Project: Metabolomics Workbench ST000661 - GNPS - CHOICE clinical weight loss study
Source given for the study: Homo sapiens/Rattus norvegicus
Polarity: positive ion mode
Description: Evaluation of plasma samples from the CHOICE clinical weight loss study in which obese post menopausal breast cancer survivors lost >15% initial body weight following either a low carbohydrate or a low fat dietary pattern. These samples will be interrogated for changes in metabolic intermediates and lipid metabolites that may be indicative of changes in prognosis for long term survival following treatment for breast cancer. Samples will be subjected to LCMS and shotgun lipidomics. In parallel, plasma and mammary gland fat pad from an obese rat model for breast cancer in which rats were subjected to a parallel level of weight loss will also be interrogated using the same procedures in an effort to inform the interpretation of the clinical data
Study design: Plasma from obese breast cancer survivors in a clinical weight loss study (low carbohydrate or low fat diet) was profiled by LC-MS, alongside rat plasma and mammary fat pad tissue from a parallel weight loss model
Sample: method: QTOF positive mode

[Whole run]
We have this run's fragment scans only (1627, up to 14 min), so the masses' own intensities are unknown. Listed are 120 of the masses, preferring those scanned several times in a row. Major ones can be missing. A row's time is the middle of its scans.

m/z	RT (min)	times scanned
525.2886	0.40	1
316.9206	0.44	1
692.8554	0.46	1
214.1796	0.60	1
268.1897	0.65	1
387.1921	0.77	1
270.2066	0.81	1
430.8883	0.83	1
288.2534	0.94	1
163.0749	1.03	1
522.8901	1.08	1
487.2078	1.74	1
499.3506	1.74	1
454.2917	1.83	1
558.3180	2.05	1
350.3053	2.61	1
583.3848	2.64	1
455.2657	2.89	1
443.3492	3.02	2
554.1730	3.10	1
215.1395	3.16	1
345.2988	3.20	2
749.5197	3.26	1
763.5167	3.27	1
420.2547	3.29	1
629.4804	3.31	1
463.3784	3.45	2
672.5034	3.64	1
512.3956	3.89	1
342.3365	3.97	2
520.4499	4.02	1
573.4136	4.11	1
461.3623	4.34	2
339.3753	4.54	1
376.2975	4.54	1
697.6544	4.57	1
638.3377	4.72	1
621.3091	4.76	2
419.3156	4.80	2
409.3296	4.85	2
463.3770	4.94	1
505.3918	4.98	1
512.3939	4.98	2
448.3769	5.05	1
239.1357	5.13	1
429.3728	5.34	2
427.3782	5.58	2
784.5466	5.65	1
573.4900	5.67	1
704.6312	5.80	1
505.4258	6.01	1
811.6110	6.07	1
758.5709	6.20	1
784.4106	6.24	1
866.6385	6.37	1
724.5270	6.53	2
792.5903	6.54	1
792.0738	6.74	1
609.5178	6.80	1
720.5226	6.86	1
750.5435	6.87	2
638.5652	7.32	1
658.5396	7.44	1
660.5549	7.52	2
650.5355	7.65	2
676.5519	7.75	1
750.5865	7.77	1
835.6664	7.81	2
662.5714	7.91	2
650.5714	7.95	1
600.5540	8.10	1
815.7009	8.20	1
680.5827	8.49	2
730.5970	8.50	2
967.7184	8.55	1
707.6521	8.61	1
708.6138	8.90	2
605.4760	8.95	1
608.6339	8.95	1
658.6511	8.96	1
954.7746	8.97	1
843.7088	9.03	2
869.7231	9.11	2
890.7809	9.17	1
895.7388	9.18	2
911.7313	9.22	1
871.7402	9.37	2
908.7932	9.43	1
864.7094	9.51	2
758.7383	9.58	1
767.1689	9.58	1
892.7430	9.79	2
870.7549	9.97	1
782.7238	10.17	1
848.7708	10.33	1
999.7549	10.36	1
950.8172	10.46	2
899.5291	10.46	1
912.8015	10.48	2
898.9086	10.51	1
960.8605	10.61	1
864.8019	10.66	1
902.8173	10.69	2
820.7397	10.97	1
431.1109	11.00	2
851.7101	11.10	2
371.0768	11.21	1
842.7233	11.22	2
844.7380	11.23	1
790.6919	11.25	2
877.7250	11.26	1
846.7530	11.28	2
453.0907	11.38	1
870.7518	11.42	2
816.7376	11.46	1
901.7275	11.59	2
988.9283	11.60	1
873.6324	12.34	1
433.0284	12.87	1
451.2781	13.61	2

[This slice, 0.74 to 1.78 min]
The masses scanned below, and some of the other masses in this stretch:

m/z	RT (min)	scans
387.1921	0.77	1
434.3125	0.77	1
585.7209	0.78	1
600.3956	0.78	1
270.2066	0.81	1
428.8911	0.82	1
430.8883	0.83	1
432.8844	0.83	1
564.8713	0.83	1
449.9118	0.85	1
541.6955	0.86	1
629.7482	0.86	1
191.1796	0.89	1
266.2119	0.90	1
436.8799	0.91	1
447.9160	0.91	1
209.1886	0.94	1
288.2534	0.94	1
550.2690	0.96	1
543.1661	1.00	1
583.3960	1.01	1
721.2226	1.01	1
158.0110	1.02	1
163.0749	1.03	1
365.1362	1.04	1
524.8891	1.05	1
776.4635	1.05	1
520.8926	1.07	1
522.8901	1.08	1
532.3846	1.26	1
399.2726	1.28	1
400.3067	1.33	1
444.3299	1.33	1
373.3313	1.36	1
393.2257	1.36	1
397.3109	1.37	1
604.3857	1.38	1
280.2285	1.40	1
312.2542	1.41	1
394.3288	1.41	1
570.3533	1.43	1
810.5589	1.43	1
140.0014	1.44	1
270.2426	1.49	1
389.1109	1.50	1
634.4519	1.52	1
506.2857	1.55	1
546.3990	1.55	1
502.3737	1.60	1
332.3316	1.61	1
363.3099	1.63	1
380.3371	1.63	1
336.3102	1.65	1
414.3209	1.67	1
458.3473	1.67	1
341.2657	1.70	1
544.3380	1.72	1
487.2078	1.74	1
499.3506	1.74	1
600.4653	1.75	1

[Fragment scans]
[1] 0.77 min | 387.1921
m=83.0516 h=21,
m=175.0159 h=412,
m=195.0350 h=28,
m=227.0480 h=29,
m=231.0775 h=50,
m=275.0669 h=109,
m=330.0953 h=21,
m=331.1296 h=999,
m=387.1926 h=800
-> Best ion formula, uncertain: C21H27N2O5+. A better scan would help confirm this.
Peaks: m/z 231.0775 C12H11N2O3+ | m/z 275.0669 C13H11N2O5+ | m/z 331.1296 C17H19N2O5+ loss of C4H8 | m/z 387.1926 C21H27N2O5+ precursor

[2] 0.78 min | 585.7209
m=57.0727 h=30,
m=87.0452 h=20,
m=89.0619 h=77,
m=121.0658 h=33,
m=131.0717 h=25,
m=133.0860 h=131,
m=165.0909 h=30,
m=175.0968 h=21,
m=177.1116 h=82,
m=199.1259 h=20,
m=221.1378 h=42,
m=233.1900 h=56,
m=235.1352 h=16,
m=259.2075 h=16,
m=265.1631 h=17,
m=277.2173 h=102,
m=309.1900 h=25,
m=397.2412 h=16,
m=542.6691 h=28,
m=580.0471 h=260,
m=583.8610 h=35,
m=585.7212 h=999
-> Small ions: 121.0658 C8H9O+, 87.0452 C4H7O2+.

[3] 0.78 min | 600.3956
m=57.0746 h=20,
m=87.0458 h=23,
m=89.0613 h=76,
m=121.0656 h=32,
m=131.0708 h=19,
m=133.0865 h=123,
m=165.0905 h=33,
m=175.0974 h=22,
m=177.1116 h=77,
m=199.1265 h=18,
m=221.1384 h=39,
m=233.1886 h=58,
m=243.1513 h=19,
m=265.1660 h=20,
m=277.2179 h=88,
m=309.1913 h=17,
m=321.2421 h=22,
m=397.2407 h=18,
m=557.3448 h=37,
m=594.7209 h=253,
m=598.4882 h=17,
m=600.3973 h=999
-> Small ions: 133.0865 C6H13O3+, 131.0708 C6H11O3+, 121.0656 C8H9O+. Often a marker: 133.0865 (polyethylene glycol unit); isomers are possible.

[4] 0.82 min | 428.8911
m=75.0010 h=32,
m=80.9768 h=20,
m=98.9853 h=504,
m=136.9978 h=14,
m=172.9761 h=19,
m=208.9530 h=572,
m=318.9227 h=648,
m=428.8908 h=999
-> Likely formula C9H15Cl6O4P ([M+H]+, ion C9H16Cl6O4P+).

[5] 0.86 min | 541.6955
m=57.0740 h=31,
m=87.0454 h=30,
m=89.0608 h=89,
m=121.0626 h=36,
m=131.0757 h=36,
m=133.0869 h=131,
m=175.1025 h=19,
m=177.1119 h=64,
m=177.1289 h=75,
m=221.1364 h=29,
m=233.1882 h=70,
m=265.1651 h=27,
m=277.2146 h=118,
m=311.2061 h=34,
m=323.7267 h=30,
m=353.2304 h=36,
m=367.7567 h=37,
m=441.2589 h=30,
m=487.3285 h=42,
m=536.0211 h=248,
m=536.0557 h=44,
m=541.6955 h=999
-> Small ions: 133.0869 C6H13O3+, 89.0608 C4H9O2+. Often a marker: 133.0869 (polyethylene glycol unit), 89.0608 (polyethylene glycol unit); isomers are possible.

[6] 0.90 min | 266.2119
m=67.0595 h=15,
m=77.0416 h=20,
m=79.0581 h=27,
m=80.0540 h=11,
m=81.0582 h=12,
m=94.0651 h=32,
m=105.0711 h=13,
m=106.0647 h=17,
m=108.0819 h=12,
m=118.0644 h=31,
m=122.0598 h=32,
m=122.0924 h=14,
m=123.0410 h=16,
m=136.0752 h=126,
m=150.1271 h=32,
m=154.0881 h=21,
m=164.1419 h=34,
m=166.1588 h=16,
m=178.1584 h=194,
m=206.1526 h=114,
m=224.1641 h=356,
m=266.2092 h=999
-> Ranked ion formulas (unconfirmed): C16H28NO2+, score 0.68. If right, neutral C16H27NO2, [M+H]+. Under C16H28NO2+: fragment formulas: 224.1641 C13H22NO2+, 178.1584 C12H20N+, 166.1588 C11H20N+, 150.1271 C10H16N+, 136.0752 C8H10NO+, 122.0598 C7H8NO+, 118.0644 C8H8N+, 106.0647 C7H8N+, 94.0651 C6H8N+. Mass differences fit C3H6 to 224.1641.

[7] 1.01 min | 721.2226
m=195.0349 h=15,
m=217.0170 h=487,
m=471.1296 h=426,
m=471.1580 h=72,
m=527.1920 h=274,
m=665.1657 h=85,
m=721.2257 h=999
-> Ranked ion formulas (unconfirmed): C27H47O18P2+, score 0.21; C32H43NaO15P+, score 0.10.

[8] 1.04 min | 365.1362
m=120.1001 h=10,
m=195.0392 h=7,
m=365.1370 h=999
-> The ion is C20H22NaO5+. Another ion of the same compound would help confirm this.

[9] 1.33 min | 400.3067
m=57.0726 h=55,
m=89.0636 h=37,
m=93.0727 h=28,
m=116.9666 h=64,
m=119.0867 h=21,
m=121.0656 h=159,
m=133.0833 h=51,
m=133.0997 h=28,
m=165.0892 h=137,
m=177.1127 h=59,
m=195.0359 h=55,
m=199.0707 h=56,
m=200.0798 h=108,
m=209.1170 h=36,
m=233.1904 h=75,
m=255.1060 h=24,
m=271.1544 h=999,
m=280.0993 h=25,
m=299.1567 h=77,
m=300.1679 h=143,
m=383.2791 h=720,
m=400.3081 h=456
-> Likely formula C22H38O5 ([M+NH4]+, ion C22H42NO5+). A better scan would help confirm this.
Possible structures for C22H38O5 [M+NH4]+ (probability): Triton X-45(n=4), CC(C)(C)CC(C)(C)c1ccc(OCCOCCOCCOCCO)cc1: 0.39 | CCCCCC(C)(C)c1ccc(OCCOCCOCCOCCO)cc1: 0.03 | 2-[2-[2-(2-octoxyethoxy)ethoxy]ethoxy]ethoxybenzene, CCCCCCCCOCCOCCOCCOCCOc1ccccc1: 0.03 | none of these: 0.55
Peaks: m/z 121.0656 C8H9O+ | m/z 271.1544 C14H23O5+ | m/z 383.2791 C22H39O5+ loss of NH3 | m/z 400.3081 C22H42NO5+ precursor

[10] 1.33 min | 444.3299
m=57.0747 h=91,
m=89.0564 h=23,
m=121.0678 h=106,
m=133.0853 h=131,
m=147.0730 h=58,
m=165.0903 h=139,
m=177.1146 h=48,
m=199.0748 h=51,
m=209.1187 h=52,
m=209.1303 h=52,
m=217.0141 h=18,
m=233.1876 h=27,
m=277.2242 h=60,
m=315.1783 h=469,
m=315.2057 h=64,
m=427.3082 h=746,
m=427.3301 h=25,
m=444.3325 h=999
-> [M+NH4]+ of C24H42O6, probably CC(C)(C)CC(C)(C)c1ccc(OCCOCCOCCOCCOCCO)cc1. Likely class: Benzene and substituted derivatives.
Possible structures for C24H42O6 [M+NH4]+ (probability): CC(C)(C)CC(C)(C)c1ccc(OCCOCCOCCOCCOCCO)cc1: 0.72 | CCCCCC(C)(C)c1ccc(OCCOCCOCCOCCOCCO)cc1: 0.05 | none of these: 0.23
Peaks: m/z 165.0903 C10H13O2+ | m/z 199.0748 C13H11O2+ | m/z 209.1187 C12H17O3+ | m/z 427.3082 C24H43O6+ loss of NH3 | m/z 444.3325 C24H46NO6+ precursor

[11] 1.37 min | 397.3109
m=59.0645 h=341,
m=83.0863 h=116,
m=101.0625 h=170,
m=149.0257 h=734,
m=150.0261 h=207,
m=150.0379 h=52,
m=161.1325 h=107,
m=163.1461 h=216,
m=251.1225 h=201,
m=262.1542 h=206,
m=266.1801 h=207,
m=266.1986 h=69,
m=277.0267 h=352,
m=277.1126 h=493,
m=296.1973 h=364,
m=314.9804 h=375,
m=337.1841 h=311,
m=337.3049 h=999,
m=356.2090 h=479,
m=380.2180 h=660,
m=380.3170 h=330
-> Small ions: 161.1325 C12H17+, 83.0863 C6H11+.

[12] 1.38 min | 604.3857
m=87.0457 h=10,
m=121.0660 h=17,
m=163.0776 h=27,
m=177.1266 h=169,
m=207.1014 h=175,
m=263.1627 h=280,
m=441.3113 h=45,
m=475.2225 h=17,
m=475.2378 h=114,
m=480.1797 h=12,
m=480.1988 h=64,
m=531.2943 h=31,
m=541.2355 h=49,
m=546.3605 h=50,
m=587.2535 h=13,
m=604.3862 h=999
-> Best ion formula, uncertain: C34H54NO8+. This spectrum alone may not be enough to confirm it.

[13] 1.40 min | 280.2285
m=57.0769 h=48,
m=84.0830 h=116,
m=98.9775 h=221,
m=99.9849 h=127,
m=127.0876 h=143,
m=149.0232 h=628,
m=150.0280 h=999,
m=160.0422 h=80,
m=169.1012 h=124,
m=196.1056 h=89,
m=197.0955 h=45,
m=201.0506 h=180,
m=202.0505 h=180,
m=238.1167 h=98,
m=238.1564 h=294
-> No confident match or formula.

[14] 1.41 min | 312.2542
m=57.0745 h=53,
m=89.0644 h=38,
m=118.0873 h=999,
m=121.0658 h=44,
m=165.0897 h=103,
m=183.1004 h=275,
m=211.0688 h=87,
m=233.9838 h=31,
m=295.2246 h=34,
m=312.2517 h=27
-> Ranked ion formulas (unconfirmed): C18H34NO3+, score 0.65. Under C18H34NO3+: assigned ions: 121.0658 C8H9O+, 118.0873 C5H12NO2+.

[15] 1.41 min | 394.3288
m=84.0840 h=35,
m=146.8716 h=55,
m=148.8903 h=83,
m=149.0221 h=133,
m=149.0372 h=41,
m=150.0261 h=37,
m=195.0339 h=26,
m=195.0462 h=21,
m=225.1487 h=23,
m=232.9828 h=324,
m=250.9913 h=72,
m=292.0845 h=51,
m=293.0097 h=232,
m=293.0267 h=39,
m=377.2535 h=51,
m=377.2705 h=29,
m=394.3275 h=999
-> Best ion formula, uncertain: C22H45NNaO3+. Another ion of the same compound would help confirm this.

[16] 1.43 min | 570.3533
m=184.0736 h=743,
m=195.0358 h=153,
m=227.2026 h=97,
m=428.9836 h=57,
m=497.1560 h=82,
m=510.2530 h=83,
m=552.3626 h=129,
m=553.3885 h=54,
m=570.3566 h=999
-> Tentatively the lipid LPC 22:5 (C30H53NO7P, [M]+).
Peaks: m/z 184.0736 C5H15NO4P+ | m/z 570.3566 C30H53NO7P+ precursor

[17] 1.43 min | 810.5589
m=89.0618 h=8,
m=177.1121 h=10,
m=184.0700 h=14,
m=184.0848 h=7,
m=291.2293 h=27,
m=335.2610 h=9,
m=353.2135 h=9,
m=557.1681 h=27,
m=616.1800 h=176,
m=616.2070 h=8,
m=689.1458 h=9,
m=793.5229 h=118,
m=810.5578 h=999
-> Likely formula C41H76O14 ([M+NH4]+, ion C41H80NO14+).

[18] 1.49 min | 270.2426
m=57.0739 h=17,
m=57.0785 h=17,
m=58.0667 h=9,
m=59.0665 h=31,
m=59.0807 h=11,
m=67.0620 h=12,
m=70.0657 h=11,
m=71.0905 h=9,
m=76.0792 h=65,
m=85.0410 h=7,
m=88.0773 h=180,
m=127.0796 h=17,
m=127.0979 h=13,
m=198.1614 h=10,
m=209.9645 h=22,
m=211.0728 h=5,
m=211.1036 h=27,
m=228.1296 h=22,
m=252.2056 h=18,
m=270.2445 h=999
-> The ion is C16H32NO2+.

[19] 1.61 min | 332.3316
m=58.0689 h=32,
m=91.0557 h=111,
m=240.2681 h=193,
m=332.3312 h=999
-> Likely Benzyl-dimethyl-tetradecylammonium, CCCCCCCCCCCCCC[N+](C)(C)Cc1ccccc1 or a close isomer (C23H42N, [M]+). Likely class: Benzene and substituted derivatives. A better scan would help confirm this.
Possible structures (probability): Benzyl-dimethyl-tetradecylammonium, CCCCCCCCCCCCCC[N+](C)(C)Cc1ccccc1 as [M]+: 0.40 | N-benzyl-14-methylpentadecan-1-amine, CC(C)CCCCCCCCCCCCCNCc1ccccc1 as [M+H]+: 0.06 | N-benzylhexadecan-1-amine, CCCCCCCCCCCCCCCCNCc1ccccc1 as [M+H]+: 0.03 | none of these: 0.51
Peaks: m/z 240.2681 C16H34N+ loss of C7H8 | m/z 332.3312 C23H42N+ precursor

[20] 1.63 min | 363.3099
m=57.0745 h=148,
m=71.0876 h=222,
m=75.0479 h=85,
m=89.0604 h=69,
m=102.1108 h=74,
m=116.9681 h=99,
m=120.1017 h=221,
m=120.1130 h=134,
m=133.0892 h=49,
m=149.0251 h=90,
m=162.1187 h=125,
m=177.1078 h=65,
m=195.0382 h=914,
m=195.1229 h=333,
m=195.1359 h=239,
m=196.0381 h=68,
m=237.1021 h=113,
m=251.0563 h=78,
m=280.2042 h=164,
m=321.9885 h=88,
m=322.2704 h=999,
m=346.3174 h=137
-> Best ion formula, uncertain: C20H43O5+. A better scan would help confirm this.

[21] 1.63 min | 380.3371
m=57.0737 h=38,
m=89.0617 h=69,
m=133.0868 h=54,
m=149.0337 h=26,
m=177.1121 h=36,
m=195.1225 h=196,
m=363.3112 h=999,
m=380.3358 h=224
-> Likely 3,6,9,12-Tetraoxatetracosan-1-ol, CCCCCCCCCCCCOCCOCCOCCOCCO or a close isomer (C20H42O5, [M+NH4]+). Likely class: Organooxygen compounds.
Peaks: m/z 195.1225 C8H19O5+ | m/z 363.3112 C20H43O5+ loss of NH3 | m/z 380.3358 C20H46NO5+ precursor

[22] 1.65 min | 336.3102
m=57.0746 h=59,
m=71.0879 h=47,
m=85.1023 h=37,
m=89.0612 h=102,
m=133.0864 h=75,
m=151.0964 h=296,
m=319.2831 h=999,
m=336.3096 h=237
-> [M+NH4]+ of C18H38O4; a weak lead is Triethylene Glycol Monododecyl Ether, CCCCCCCCCCCCOCCOCCOCCO or something close to it. Likely class: Organooxygen compounds.
Peaks: m/z 151.0964 C6H15O4+ | m/z 319.2831 C18H39O4+ loss of NH3 | m/z 336.3096 C18H42NO4+ precursor

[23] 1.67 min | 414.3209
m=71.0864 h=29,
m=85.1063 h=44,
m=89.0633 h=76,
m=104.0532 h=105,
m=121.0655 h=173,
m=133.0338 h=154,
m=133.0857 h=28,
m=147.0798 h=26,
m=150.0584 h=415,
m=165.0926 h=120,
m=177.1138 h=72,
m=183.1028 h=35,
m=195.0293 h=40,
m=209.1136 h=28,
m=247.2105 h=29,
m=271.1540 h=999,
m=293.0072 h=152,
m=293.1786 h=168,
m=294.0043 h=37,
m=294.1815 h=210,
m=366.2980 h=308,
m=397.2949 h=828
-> Likely formula C23H40O5 ([M+NH4]+, ion C23H44NO5+). A better scan would help confirm this.
Possible structures for C23H40O5 [M+NH4]+ (probability): CCCCCCC(C)(C)c1ccc(OCCOCCOCCOCCO)cc1: 0.37 | nonoxynol 4, CCCCCCCCCc1ccc(OCCOCCOCCOCCO)cc1: 0.09 | none of these: 0.54
Peaks: m/z 121.0655 C8H9O+ | m/z 271.1540 C14H23O5+ | m/z 397.2949 C23H41O5+ loss of NH3

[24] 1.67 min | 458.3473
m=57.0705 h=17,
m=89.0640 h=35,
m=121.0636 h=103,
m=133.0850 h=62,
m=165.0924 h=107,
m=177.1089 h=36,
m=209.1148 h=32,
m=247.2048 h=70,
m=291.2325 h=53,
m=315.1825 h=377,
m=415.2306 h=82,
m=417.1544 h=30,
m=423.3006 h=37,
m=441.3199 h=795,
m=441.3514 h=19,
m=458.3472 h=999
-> [M+NH4]+ of C25H44O6; a weak lead is CCCCCCC(C)(C)c1ccc(OCCOCCOCCOCCOCCO)cc1 or something close to it. Likely class: Benzene and substituted derivatives.
Possible structures for C25H44O6 [M+NH4]+ (probability): CCCCCCC(C)(C)c1ccc(OCCOCCOCCOCCOCCO)cc1: 0.40 | CCCCCCCCCc1ccc(OCCOCCOCCOCCOCCO)cc1: 0.12 | CCC(C)CCC(CC)c1ccc(OCCOCCOCCOCCOCCO)cc1: 0.03 | none of these: 0.45
Peaks: m/z 247.2048 C17H27O+ | m/z 315.1825 C16H27O6+ | m/z 441.3199 C25H45O6+ loss of NH3 | m/z 458.3472 C25H48NO6+ precursor

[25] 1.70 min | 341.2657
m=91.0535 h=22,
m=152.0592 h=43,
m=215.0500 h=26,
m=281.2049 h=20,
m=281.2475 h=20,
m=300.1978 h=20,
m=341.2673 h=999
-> Comes out with scan 22, and together they fit one molecule, C18H38O4, as [M+NH4]+ there and [M+Na]+ here. The ion is then C18H38NaO4+.

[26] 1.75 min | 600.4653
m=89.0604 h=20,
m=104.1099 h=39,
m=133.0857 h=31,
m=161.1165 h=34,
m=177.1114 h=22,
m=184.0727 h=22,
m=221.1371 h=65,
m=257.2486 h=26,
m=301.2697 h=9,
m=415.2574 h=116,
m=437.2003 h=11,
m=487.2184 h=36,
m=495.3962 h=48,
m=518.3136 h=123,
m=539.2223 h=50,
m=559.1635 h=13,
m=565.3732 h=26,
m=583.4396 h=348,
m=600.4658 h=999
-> Mass differences fit NH3 to 583.4396. Small ions: 89.0604 C4H9O2+.

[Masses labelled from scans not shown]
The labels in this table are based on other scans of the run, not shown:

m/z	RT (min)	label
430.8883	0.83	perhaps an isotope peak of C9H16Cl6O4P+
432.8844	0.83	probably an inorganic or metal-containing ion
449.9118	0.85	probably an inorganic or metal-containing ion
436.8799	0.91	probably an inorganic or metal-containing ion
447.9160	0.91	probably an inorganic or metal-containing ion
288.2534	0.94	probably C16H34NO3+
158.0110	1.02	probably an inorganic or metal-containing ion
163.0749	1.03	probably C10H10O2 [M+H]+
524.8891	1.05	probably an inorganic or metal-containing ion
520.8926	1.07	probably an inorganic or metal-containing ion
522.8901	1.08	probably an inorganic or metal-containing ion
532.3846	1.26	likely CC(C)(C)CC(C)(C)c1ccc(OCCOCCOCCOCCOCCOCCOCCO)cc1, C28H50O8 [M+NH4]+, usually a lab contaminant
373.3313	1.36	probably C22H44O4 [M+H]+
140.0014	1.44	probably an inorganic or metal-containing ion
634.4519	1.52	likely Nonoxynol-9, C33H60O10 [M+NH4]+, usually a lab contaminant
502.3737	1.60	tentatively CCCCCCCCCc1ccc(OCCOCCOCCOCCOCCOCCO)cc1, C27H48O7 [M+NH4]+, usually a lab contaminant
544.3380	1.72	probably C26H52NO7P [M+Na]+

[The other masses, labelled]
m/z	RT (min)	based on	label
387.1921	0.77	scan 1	tentatively C21H27N2O5+
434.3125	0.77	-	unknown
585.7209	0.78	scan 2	unknown
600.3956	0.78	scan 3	unknown
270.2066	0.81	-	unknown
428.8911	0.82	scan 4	probably C9H15Cl6O4P [M+H]+
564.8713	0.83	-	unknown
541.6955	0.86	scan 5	unknown
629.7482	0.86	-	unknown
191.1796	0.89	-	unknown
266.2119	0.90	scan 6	unknown
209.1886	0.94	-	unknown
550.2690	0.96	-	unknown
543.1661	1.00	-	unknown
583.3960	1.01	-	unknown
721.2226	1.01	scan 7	unknown
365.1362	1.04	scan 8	probably C20H22NaO5+
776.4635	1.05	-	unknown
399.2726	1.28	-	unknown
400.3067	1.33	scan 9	probably C22H38O5 [M+NH4]+, in a PEG-type series, so probably a contaminant
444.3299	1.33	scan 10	likely CC(C)(C)CC(C)(C)c1ccc(OCCOCCOCCOCCOCCO)cc1, C24H42O6 [M+NH4]+, usually a lab contaminant
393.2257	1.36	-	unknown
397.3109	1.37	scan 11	unknown
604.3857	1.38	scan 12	tentatively C34H54NO8+
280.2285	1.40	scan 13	unknown
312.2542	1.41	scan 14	unknown
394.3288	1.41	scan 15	tentatively C22H45NNaO3+
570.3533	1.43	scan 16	tentatively LPC 22:5, C30H53NO7P [M]+
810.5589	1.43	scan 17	probably C41H76O14 [M+NH4]+
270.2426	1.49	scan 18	probably C16H32NO2+
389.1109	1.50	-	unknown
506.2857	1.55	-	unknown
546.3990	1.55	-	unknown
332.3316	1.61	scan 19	likely Benzyl-dimethyl-tetradecylammonium or an isomer, C23H42N [M]+, usually a lab contaminant
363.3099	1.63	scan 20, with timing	probably [M+H]+ of the molecule that gives 380.3371 (likely 3,6,9,12-Tetraoxatetracosan-1-ol or an isomer), usually a lab contaminant
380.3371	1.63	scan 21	likely 3,6,9,12-Tetraoxatetracosan-1-ol or an isomer, C20H42O5 [M+NH4]+, usually a lab contaminant
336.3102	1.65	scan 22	tentatively Triethylene Glycol Monododecyl Ether or an isomer, C18H38O4 [M+NH4]+, usually a lab contaminant
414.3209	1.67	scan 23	probably C23H40O5 [M+NH4]+
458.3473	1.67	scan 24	tentatively CCCCCCC(C)(C)c1ccc(OCCOCCOCCOCCOCCO)cc1 or an isomer, C25H44O6 [M+NH4]+, usually a lab contaminant
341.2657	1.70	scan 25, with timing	probably [M+Na]+ of the molecule that gives 336.3102 (tentatively Triethylene Glycol Monododecyl Ether or an isomer), usually a lab contaminant
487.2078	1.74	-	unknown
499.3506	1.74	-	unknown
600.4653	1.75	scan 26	unknown

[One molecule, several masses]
- At 1.63 min, 2 masses probably come from one molecule, likely 3,6,9,12-Tetraoxatetracosan-1-ol or an isomer (C20H42O5), usually a lab contaminant: 380.3371 [M+NH4]+ and 363.3099 [M+H]+.
- At 1.65 min, 2 masses probably come from one molecule, tentatively Triethylene Glycol Monododecyl Ether or an isomer (C18H38O4), usually a lab contaminant: 336.3102 [M+NH4]+ and 341.2657 [M+Na]+.